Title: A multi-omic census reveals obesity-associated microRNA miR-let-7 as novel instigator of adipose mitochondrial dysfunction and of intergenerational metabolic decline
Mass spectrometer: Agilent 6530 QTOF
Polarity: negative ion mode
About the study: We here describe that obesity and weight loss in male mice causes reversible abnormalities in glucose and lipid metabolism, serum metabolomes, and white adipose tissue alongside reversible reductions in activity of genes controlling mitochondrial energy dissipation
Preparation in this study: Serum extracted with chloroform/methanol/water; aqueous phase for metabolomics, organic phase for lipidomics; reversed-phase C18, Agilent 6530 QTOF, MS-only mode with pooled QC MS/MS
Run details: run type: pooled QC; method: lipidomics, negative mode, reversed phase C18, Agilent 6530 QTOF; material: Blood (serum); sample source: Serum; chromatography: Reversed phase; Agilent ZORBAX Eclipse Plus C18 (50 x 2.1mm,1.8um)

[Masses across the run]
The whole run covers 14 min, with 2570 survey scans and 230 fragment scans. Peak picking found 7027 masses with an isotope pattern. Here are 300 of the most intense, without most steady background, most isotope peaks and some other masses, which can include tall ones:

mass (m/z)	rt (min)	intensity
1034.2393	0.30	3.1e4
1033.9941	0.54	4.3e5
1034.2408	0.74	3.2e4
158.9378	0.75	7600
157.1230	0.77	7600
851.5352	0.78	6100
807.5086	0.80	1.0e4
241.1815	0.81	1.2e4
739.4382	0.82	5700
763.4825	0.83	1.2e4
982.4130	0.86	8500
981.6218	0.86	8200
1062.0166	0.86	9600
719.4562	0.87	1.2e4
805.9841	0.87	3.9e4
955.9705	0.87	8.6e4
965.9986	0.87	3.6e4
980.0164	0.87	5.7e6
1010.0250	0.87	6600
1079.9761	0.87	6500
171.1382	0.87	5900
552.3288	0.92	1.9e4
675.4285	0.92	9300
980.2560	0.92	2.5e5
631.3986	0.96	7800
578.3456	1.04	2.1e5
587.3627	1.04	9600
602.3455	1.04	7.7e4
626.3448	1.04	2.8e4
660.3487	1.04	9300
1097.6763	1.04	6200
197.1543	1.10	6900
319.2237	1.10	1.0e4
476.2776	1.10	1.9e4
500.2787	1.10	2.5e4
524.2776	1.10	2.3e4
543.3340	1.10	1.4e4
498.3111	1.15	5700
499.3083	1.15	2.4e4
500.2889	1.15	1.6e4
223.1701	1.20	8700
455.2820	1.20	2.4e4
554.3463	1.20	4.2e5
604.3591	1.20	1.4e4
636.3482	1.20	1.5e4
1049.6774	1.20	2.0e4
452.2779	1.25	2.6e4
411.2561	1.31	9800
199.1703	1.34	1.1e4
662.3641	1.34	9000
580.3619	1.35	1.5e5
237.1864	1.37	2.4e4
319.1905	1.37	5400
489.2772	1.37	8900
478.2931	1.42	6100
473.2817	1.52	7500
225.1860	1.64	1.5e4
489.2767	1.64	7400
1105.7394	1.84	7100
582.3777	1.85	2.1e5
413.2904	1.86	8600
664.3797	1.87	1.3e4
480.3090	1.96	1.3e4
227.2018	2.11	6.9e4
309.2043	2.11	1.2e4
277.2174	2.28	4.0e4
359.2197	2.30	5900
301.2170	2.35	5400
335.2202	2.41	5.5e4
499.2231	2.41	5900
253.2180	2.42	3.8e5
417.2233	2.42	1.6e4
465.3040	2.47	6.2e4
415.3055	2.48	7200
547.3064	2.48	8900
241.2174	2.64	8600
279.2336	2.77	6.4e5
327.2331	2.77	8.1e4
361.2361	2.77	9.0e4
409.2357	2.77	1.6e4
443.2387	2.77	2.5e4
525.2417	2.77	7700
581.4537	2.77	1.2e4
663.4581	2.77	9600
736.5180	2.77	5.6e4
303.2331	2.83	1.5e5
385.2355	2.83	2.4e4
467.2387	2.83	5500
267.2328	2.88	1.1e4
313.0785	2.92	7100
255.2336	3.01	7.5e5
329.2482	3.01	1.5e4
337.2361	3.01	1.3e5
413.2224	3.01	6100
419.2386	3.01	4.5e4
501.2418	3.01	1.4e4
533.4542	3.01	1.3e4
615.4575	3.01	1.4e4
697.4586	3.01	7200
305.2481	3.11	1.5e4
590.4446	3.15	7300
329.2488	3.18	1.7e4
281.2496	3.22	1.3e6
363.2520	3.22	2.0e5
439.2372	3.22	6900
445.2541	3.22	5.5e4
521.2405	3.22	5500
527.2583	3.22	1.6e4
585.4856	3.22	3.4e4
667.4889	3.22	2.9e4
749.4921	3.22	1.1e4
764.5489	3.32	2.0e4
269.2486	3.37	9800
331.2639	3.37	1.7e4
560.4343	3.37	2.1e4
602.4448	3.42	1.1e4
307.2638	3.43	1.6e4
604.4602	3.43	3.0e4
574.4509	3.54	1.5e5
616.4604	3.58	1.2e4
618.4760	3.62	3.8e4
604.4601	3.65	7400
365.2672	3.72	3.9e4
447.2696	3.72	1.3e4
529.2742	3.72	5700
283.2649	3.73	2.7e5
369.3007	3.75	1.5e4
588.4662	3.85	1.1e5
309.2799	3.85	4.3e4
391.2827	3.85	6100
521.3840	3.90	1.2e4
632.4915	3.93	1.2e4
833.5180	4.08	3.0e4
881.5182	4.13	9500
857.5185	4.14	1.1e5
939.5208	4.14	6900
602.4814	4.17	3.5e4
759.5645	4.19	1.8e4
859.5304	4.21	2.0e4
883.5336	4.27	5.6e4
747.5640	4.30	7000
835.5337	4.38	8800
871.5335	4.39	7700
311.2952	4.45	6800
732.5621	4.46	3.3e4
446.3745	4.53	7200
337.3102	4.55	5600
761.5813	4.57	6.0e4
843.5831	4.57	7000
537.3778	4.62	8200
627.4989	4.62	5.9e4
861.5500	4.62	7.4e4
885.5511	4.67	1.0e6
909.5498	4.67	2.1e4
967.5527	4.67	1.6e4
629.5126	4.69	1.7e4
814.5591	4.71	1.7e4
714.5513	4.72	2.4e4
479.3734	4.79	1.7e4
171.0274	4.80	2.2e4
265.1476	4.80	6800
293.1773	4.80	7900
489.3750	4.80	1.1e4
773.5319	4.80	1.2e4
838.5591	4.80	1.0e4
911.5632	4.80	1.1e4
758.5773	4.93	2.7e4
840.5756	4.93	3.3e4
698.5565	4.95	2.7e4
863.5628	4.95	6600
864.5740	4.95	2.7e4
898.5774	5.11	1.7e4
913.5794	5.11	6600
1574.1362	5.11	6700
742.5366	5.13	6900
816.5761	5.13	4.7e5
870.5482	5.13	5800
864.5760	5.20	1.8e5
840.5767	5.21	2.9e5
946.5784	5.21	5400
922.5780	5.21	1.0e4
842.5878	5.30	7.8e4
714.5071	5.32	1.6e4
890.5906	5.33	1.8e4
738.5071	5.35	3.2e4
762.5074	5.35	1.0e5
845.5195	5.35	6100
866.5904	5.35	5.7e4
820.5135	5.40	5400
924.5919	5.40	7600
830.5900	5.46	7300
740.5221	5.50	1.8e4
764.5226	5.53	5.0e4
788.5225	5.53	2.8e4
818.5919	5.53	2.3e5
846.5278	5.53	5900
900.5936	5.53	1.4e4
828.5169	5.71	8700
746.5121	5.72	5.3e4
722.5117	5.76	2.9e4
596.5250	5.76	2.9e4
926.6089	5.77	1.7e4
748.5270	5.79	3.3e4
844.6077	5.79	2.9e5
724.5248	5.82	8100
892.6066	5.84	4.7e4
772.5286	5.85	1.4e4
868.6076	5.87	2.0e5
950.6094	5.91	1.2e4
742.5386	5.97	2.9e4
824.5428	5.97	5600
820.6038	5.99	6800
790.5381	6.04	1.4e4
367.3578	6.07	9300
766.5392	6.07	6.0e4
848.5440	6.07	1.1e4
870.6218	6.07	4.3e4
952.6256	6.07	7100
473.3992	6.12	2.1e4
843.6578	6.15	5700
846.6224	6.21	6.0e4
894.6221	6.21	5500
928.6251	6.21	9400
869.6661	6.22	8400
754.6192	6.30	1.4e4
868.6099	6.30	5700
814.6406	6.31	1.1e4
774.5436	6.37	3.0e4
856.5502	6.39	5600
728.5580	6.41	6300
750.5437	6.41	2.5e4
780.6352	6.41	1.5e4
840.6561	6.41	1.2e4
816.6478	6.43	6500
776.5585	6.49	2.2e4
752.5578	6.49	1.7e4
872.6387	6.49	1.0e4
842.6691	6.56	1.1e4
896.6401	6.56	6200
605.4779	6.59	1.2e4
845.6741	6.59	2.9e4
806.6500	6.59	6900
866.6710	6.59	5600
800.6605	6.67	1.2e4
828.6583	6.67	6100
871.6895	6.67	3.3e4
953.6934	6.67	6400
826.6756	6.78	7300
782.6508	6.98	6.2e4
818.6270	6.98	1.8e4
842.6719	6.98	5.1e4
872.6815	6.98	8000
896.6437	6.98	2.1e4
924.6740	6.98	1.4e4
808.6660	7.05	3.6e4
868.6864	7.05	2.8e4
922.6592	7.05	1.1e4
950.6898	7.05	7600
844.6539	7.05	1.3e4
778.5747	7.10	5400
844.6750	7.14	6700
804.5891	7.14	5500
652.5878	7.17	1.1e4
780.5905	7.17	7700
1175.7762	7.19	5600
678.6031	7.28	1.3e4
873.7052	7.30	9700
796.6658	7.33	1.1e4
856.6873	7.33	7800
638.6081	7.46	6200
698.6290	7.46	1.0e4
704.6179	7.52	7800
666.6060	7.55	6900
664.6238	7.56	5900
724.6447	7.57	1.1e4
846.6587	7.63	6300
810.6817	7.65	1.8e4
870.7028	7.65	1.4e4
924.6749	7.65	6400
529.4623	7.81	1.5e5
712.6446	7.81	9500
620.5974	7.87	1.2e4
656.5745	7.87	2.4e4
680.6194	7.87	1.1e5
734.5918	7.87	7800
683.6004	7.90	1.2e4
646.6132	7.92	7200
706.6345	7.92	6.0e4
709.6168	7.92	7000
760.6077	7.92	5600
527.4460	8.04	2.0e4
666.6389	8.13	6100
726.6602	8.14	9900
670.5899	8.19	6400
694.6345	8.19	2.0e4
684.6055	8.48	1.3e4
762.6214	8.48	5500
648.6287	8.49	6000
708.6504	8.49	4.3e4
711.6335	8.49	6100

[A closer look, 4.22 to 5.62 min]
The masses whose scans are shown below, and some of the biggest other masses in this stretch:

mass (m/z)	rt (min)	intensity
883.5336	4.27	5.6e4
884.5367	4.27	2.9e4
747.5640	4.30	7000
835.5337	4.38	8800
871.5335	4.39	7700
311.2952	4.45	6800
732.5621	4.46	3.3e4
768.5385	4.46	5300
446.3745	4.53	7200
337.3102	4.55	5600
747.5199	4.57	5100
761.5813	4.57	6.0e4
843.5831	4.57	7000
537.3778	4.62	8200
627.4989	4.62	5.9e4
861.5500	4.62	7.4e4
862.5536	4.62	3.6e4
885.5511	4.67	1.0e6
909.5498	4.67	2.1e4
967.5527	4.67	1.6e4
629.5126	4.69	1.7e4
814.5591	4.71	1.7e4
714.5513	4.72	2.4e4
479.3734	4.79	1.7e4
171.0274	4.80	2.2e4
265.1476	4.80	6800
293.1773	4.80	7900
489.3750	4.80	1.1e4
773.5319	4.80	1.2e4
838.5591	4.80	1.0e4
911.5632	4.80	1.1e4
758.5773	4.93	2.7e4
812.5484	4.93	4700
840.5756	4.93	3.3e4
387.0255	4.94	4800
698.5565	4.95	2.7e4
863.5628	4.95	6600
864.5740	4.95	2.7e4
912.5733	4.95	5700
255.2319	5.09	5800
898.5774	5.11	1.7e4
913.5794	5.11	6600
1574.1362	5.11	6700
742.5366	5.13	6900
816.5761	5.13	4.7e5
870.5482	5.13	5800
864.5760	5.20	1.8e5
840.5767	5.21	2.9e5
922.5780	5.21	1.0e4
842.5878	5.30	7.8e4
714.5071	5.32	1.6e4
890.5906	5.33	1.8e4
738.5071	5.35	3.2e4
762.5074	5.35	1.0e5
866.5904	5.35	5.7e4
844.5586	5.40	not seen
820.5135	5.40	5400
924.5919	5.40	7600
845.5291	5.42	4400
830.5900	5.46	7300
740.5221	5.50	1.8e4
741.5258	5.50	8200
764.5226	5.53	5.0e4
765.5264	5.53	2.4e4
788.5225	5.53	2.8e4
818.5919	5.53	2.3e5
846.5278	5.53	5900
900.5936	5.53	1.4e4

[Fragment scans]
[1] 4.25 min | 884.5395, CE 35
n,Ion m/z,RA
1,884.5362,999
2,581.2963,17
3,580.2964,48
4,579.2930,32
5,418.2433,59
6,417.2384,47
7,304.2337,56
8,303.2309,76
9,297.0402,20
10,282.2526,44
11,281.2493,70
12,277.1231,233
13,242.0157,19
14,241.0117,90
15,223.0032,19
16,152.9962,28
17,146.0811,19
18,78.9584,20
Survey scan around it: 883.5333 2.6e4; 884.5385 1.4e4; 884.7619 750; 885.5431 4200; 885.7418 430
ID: Probably PI 38:5, C47H81O13P, as [M-H]-. The selected precursor is its M+1 isotope peak.

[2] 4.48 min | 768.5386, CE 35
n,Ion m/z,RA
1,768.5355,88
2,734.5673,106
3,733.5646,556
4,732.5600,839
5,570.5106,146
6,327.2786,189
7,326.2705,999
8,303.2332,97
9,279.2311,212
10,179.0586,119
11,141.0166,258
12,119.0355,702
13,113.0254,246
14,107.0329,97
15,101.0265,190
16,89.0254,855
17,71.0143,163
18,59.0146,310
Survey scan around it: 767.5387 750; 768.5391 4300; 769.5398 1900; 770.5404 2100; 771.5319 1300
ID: Probably HexCer 34:0;O4, C40H79NO10, as [M+Cl]-. This ion alone may not settle the call.
Assigned peaks: 59.0146 = C2H3O2-; 71.0143 = C3H3O2-; 89.0254 = C3H5O3-; 113.0254 = C5H5O3-; 119.0355 = C4H7O4-; 279.2311 = C18H31O2-; 303.2332 = C20H31O2-; 326.2705 = C19H36NO3-; 570.5106 = C34H68NO5-; 732.5600 = C40H78NO10- loss of HCl; 768.5355 = C40H79ClNO10- (precursor)

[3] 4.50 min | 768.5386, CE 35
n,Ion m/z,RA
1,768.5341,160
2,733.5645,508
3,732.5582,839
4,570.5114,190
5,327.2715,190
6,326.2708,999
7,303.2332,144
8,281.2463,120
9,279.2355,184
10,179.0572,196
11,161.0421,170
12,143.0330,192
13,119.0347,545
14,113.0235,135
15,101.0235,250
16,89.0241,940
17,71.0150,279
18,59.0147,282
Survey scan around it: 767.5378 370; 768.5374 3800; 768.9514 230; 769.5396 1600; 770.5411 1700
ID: Probably HexCer 34:0;O4, C40H79NO10, as [M+Cl]-. This ion alone may not settle the call.
Assigned peaks: 59.0147 = C2H3O2-; 71.0150 = C3H3O2-; 89.0241 = C3H5O3-; 101.0235 = C4H5O3-; 113.0235 = C5H5O3-; 119.0347 = C4H7O4-; 179.0572 = C6H11O6-; 279.2355 = C18H31O2-; 281.2463 = C18H33O2-; 303.2332 = C20H31O2-; 326.2708 = C19H36NO3-; 570.5114 = C34H68NO5-; 732.5582 = C40H78NO10- loss of HCl; 768.5341 = C40H79ClNO10- (precursor)

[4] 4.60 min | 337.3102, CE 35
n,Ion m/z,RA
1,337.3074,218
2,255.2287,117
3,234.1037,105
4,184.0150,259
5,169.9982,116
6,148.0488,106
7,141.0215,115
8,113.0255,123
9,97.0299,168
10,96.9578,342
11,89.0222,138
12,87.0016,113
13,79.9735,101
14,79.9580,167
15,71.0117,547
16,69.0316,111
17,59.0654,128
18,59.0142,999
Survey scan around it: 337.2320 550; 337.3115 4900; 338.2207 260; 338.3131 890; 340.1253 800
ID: Best ion formula, uncertain: C22H41O2-. Much of the strong signal is not assigned to this ion.

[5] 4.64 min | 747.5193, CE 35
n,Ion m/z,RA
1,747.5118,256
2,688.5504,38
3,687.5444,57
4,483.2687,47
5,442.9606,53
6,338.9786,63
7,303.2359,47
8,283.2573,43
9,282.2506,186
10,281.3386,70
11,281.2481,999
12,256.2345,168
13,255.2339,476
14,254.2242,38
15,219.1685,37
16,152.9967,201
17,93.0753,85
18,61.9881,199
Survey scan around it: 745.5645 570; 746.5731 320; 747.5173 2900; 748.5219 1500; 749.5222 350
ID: [M-H]- of PG 16:0_18:1, C40H77O10P (rule-based lipid annotation).
Assigned peaks: 152.9967 = C3H6O5P-; 255.2339 = C16H31O2-; 281.2481 = C18H33O2-; 483.2687 = C22H44O9P-; 747.5118 = C40H76O10P- (precursor)

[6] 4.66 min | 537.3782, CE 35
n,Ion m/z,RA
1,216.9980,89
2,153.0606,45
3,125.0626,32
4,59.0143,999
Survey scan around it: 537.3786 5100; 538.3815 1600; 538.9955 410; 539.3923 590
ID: Best ion formula, uncertain: C31H53O7-.
Ranked candidates for C30H52O5 [M+HCOO]-: CC(=O)OC(C)(C)C(C)CCC(C)C1CCC2C3CC(O)C4CC(O)CCC4(C)C3(O)CCC12C, p=0.10; 25-acetoxy-ergosta-3beta,5alpha,6beta-triol, CC(=O)OC(C)(C)C(C)CCC(C)C1CCC2C3CC(O)C4(O)CC(O)CCC4(C)C3CCC12C, p=0.03; Xeniasterol-a, CC(=O)OC1C2C3CCC(C(C)CCC(C)C(C)C)C3(C)CCC2C2(C)CCC(O)CC2(O)C1O, p=0.03; other, p=0.84
Assigned peaks: 59.0143 = C2H3O2-

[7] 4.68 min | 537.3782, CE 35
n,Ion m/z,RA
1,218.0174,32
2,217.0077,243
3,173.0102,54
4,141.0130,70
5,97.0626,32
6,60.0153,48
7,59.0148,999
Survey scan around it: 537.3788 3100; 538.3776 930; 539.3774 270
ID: Best ion formula, uncertain: C31H53O7-.
Ranked candidates for C30H52O5 [M+HCOO]-: 25-acetoxy-ergosta-3beta,5alpha,6beta-triol, CC(=O)OC(C)(C)C(C)CCC(C)C1CCC2C3CC(O)C4(O)CC(O)CCC4(C)C3CCC12C, p=0.05; CC(=O)OC(C)(C)C(C)CCC(C)C1CCC2C3CC(O)C4CC(O)CCC4(C)C3(O)CCC12C, p=0.05; other, p=0.90
Assigned peaks: 59.0148 = C2H3O2-; 173.0102 = C6H5O6-

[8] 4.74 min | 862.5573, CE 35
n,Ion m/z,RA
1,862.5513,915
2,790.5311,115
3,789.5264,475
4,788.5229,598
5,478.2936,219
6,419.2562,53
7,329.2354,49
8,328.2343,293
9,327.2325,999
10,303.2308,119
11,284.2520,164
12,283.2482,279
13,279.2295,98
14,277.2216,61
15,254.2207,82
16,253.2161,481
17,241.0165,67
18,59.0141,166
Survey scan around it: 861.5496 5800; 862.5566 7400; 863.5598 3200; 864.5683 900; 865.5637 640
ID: The fragments point to phosphatidylcholine: PC 16:1_22:6, C46H78NO8P, [M+CH3COO]-.
Assigned peaks: 59.0141 = C2H3O2-; 253.2161 = C16H29O2-; 303.2308 = C20H31O2-; 788.5229 = C45H75NO8P- loss of C3H6O2; 862.5513 = C48H81NO10P- (precursor)

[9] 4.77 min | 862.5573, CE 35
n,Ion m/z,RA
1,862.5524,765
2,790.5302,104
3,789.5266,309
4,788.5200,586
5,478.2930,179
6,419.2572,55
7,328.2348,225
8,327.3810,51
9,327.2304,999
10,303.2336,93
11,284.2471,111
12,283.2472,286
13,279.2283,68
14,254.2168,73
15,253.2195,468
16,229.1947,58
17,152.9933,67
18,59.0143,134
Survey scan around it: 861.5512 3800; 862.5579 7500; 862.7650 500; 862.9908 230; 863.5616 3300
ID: Level 3: PC 16:1_22:6 | C46H78NO8P | [M+CH3COO]-.
Assigned peaks: 59.0143 = C2H3O2-; 229.1947 = C17H25-; 253.2195 = C16H29O2-; 303.2336 = C20H31O2-; 788.5200 = C45H75NO8P- loss of C3H6O2; 862.5524 = C48H81NO10P- (precursor)

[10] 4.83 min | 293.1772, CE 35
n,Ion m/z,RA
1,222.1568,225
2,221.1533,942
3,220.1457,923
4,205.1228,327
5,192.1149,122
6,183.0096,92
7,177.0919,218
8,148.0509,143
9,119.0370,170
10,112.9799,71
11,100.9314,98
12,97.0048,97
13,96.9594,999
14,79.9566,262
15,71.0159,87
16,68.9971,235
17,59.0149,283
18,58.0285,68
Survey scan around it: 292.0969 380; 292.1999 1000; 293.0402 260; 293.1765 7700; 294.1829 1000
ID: Best ion formula, uncertain: C17H25O4-. A better scan would help confirm this.
Assigned peaks: 59.0149 = C2H3O2-; 68.9971 = C3HO2-; 177.0919 = C11H13O2-; 205.1228 = C13H17O2- loss of C4H8O2; 221.1533 = C14H21O2- loss of C3H4O2

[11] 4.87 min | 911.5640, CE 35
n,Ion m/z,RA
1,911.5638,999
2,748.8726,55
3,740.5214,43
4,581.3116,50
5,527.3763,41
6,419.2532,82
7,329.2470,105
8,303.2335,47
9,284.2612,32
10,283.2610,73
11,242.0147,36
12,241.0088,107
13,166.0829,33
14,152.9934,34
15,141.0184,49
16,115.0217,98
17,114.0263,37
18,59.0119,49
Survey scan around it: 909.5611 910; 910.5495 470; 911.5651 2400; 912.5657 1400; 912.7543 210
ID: The ion is C49H84O13P-.

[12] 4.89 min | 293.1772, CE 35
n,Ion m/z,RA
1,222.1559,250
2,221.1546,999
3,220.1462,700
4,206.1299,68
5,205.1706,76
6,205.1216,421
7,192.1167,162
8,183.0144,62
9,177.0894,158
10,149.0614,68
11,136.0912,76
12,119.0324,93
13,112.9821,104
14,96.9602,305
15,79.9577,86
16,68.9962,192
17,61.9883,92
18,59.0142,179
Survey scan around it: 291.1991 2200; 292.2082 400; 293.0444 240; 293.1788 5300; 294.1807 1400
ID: Best ion formula, uncertain: C17H25O4-.
Assigned peaks: 59.0142 = C2H3O2-; 149.0614 = C9H9O2-; 205.1216 = C13H17O2- loss of C4H8O2; 221.1546 = C14H21O2- loss of C3H4O2

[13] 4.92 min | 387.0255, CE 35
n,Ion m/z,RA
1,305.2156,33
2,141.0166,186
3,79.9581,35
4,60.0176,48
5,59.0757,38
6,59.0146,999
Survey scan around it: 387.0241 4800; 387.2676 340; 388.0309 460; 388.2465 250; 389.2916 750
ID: Probably not a sample metabolite as such: salt cluster ion, C10H15O10Na4-.

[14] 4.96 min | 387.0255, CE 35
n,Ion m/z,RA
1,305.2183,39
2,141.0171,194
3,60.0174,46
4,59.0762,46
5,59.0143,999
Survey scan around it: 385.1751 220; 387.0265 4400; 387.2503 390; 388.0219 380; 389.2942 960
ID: Probably not a sample metabolite as such: salt cluster ion, C10H15O10Na4-.

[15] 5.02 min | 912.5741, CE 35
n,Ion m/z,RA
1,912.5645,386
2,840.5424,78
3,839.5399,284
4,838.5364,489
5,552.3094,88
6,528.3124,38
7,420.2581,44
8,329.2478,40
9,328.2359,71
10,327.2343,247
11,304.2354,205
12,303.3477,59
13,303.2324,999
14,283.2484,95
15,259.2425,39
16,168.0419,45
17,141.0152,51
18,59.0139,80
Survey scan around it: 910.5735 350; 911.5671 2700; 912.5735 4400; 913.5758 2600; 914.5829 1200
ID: Fragments are those of a phosphatidylcholine. Mass fits PC 20:4_22:6, C50H80NO8P, as [M+CH3COO]-.
Assigned peaks: 59.0139 = C2H3O2-; 168.0419 = C4H11NO4P-; 303.2324 = C20H31O2-; 327.2343 = C22H31O2-; 552.3094 = C29H47NO7P-; 838.5364 = C49H77NO8P- loss of C3H6O2

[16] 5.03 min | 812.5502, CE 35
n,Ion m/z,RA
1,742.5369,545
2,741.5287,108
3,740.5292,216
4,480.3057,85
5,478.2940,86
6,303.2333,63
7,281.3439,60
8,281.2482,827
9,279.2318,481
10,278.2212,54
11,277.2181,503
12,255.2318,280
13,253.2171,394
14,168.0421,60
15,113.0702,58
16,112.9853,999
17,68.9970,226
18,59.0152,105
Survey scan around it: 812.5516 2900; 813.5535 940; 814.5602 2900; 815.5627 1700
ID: Probably HexCer 34:1;O2, C40H77NO8, as [M+CF3COO]-. This ion alone may not settle the call.
Assigned peaks: 59.0152 = C2H3O2-; 112.9853 = C2F3O2-; 255.2318 = C16H31O2-

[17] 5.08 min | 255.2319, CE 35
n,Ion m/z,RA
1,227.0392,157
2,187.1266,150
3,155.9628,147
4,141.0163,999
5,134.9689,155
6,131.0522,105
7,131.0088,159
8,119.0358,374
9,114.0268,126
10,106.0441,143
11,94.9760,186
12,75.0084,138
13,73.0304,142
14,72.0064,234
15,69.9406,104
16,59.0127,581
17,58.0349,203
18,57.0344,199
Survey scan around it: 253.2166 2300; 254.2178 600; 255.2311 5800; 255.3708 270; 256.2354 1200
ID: Best ion formula, uncertain: C16H31O2-. A better scan would help confirm this. Much of the strong signal is not assigned to this ion.

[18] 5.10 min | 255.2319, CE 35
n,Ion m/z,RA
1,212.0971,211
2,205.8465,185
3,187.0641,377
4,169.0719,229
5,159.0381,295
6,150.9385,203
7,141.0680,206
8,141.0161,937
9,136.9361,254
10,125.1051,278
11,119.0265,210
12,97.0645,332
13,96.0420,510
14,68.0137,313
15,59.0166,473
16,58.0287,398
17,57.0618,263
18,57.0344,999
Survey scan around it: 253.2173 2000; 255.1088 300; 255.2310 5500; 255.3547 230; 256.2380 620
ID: Best ion formula, uncertain: C16H31O2-. Much of the strong signal is not assigned to this ion.

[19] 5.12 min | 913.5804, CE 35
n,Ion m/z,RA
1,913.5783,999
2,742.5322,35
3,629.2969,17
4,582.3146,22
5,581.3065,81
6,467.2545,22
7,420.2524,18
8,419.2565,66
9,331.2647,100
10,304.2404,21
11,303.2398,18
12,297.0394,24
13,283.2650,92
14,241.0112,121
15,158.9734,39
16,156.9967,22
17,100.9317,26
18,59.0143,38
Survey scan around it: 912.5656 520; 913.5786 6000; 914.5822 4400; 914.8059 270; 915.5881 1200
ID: phosphatidylinositol; PI 18:0_22:4; C49H87O13P; [M-H]-. Chain lengths come from the fragments; sn-positions and double-bond positions are open.
Assigned peaks: 59.0143 = C2H3O2-; 241.0112 = C6H10O8P-; 283.2650 = C18H35O2-; 331.2647 = C22H35O2-; 581.3065 = C27H50O11P-; 913.5783 = C49H86O13P- (precursor)

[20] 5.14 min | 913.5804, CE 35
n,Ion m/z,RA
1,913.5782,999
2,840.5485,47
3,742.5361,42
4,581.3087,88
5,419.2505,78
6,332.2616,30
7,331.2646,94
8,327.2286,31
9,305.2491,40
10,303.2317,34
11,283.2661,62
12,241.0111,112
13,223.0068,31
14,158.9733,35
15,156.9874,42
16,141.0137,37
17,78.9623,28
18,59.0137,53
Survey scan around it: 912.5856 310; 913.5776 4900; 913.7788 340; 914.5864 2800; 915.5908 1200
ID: The fragments point to phosphatidylinositol: PI 18:0_22:4, C49H87O13P, [M-H]-.
Assigned peaks: 59.0137 = C2H3O2-; 241.0111 = C6H10O8P-; 283.2661 = C18H35O2-; 303.2317 = C20H31O2-; 305.2491 = C20H33O2-; 327.2286 = C15H36O5P-; 331.2646 = C22H35O2-; 581.3087 = C27H50O11P-; 913.5782 = C49H86O13P- (precursor)

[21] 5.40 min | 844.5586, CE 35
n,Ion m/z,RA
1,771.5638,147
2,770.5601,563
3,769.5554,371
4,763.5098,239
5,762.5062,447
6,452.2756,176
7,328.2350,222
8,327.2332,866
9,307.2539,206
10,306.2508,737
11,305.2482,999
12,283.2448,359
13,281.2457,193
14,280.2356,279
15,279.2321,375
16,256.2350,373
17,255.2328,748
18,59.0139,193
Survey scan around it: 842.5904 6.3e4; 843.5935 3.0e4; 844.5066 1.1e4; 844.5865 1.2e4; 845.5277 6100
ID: Precursor loses C2H2O3 to 770.5601. Low-mass fragments fit 59.0139 C2H3O2-.

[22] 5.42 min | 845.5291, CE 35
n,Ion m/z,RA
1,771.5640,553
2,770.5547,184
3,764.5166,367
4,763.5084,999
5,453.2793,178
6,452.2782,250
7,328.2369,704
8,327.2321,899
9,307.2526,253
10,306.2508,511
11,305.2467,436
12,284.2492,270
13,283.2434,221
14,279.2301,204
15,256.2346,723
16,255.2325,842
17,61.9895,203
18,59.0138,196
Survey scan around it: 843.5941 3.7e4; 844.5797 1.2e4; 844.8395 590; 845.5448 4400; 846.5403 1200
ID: Best ion formula, uncertain: C48H78O10P-.
Assigned peaks: 59.0138 = C2H3O2-; 255.2325 = C16H31O2-; 283.2434 = C21H31-; 305.2467 = C20H33O2-

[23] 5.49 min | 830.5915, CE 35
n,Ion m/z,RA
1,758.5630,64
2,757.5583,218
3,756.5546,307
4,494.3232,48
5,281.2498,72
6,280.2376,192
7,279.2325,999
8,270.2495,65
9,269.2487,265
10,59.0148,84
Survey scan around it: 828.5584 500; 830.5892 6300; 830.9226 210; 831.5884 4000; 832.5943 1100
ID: phosphatidylcholine; PC 17:0_18:2; C43H82NO8P; [M+CH3COO]-.
Assigned peaks: 59.0148 = C2H3O2-; 269.2487 = C17H33O2-; 279.2325 = C18H31O2-; 281.2498 = C18H33O2-; 494.3232 = C24H49NO7P-; 756.5546 = C42H79NO8P- loss of C3H6O2

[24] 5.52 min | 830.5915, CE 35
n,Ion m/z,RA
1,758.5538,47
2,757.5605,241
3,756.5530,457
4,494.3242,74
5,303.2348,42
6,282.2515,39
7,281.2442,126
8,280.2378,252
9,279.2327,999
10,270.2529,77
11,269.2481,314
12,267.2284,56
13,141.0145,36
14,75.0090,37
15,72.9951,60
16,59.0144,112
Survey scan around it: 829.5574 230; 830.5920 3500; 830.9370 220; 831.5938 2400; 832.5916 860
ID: The fragments point to phosphatidylcholine: PC 17:0_18:2, C43H82NO8P, [M+CH3COO]-. Double-bond positions are not determined.
Assigned peaks: 59.0144 = C2H3O2-; 269.2481 = C17H33O2-; 279.2327 = C18H31O2-; 303.2348 = C20H31O2-; 494.3242 = C24H49NO7P-; 756.5530 = C42H79NO8P- loss of C3H6O2

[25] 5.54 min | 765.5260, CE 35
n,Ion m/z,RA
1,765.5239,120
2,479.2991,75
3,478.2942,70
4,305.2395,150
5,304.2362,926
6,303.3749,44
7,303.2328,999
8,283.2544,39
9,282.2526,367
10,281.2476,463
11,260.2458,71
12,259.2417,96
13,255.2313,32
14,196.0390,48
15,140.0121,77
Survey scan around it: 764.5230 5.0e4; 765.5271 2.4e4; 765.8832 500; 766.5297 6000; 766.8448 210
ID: Lipid PE 38:5 (C43H76NO8P, [M-H]-); chains and positions are not fixed. The selected precursor is its M+1 isotope peak.

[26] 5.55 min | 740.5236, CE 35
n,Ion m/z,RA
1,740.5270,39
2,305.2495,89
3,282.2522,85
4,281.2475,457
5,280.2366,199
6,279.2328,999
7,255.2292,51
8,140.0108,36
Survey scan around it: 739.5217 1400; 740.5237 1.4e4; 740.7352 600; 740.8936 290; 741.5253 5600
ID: Lipid: PE 18:1_18:2 (C41H76NO8P, [M-H]-).
Assigned peaks: 279.2328 = C18H31O2-; 281.2475 = C18H33O2-; 305.2495 = C20H33O2-; 740.5270 = C41H75NO8P- (precursor)

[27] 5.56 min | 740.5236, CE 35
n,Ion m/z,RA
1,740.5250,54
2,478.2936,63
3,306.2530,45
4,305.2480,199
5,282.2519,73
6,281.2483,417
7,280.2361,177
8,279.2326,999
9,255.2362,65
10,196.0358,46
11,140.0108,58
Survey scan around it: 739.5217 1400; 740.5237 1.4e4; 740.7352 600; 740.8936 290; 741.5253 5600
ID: The fragments point to phosphatidylethanolamine: PE 18:1_18:2, C41H76NO8P, [M-H]-.
Assigned peaks: 140.0108 = C2H7NO4P-; 279.2326 = C18H31O2-; 281.2483 = C18H33O2-; 305.2480 = C20H33O2-; 478.2936 = C23H45NO7P-; 740.5250 = C41H75NO8P- (precursor)

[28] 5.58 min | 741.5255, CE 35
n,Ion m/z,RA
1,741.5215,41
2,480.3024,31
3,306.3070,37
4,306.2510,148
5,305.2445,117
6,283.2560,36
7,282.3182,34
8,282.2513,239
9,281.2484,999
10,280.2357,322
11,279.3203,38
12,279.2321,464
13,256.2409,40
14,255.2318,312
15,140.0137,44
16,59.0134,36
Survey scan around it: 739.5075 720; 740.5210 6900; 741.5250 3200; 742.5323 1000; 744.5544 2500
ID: Lipid PE 36:3 (C41H76NO8P, [M-H]-); chains and positions are not fixed. The selected precursor is its M+1 isotope peak.

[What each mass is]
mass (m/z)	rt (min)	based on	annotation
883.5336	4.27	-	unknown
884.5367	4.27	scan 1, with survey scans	probably an isotope peak of 883.5336
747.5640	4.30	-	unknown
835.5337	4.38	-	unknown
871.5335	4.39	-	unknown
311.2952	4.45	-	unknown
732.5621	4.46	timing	probably [M-H]- of the molecule that gives 768.5385 (likely HexCer 34:0;O4)
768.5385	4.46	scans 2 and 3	likely HexCer 34:0;O4, C40H79NO10 [M+Cl]-
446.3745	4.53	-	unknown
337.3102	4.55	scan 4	tentatively C22H41O2- (the spectrum may be mixed)
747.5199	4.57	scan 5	PG 16:0_18:1 or its isomer BMP, C40H77O10P [M-H]-
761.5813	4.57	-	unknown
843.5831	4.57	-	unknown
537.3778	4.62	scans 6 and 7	tentatively C31H53O7-
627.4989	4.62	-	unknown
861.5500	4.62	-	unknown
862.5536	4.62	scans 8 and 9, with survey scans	probably an isotope peak of 861.5500, and not the ion that its scan alone suggests
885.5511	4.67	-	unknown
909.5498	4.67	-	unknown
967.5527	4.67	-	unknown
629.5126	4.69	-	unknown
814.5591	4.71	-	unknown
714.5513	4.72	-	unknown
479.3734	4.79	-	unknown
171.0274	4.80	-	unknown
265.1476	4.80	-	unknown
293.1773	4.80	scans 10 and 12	tentatively C17H25O4-
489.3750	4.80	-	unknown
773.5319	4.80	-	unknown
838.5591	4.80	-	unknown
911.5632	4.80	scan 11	probably C49H84O13P-
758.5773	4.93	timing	probably [M+CH3COO]- of the molecule that gives 812.5484 (likely HexCer 34:1;O2)
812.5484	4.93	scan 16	likely HexCer 34:1;O2, C40H77NO8 [M+CF3COO]-
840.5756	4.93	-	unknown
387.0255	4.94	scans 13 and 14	probably a salt cluster ion
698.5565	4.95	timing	probably [M-H]- of the molecule that gives 812.5484 (likely HexCer 34:1;O2)
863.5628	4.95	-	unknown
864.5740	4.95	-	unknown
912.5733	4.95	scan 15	PC 20:4_22:6, C50H80NO8P [M+CH3COO]-
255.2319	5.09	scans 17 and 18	tentatively C16H31O2- (the spectrum may be mixed)
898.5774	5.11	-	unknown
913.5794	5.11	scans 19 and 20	PI 18:0_22:4, C49H87O13P [M-H]-
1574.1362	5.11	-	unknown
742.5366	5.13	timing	probably an in-source fragment of the molecule that gives 913.5794 (PI 18:0_22:4)
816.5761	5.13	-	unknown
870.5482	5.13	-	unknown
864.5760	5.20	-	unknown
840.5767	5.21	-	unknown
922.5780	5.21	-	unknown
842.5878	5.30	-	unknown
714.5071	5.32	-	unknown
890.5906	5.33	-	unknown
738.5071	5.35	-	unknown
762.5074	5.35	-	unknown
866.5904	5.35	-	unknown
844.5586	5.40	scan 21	unknown
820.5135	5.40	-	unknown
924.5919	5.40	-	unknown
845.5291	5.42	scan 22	tentatively C48H78O10P-
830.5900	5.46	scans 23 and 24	PC 17:0_18:2, C43H82NO8P [M+CH3COO]-
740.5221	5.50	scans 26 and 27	PE 18:1_18:2, C41H76NO8P [M-H]-
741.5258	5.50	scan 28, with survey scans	probably an isotope peak of 740.5221
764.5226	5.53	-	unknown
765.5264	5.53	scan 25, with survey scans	probably an isotope peak of 764.5226
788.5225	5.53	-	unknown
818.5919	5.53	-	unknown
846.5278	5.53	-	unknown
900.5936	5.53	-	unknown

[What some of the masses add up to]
- At 4.46 min, 2 masses probably come from one molecule, likely HexCer 34:0;O4 (C40H79NO10): 768.5385 [M+Cl]- and 732.5621 [M-H]-.
- At 4.93 min, 3 masses probably come from one molecule, likely HexCer 34:1;O2 (C40H77NO8): 812.5484 [M+CF3COO]-, 698.5565 [M-H]- and 758.5773 [M+CH3COO]-.
- At 5.11 min, 2 masses probably come from one molecule, PI 18:0_22:4 (C49H87O13P): 913.5794 [M-H]- and 742.5366 fragment.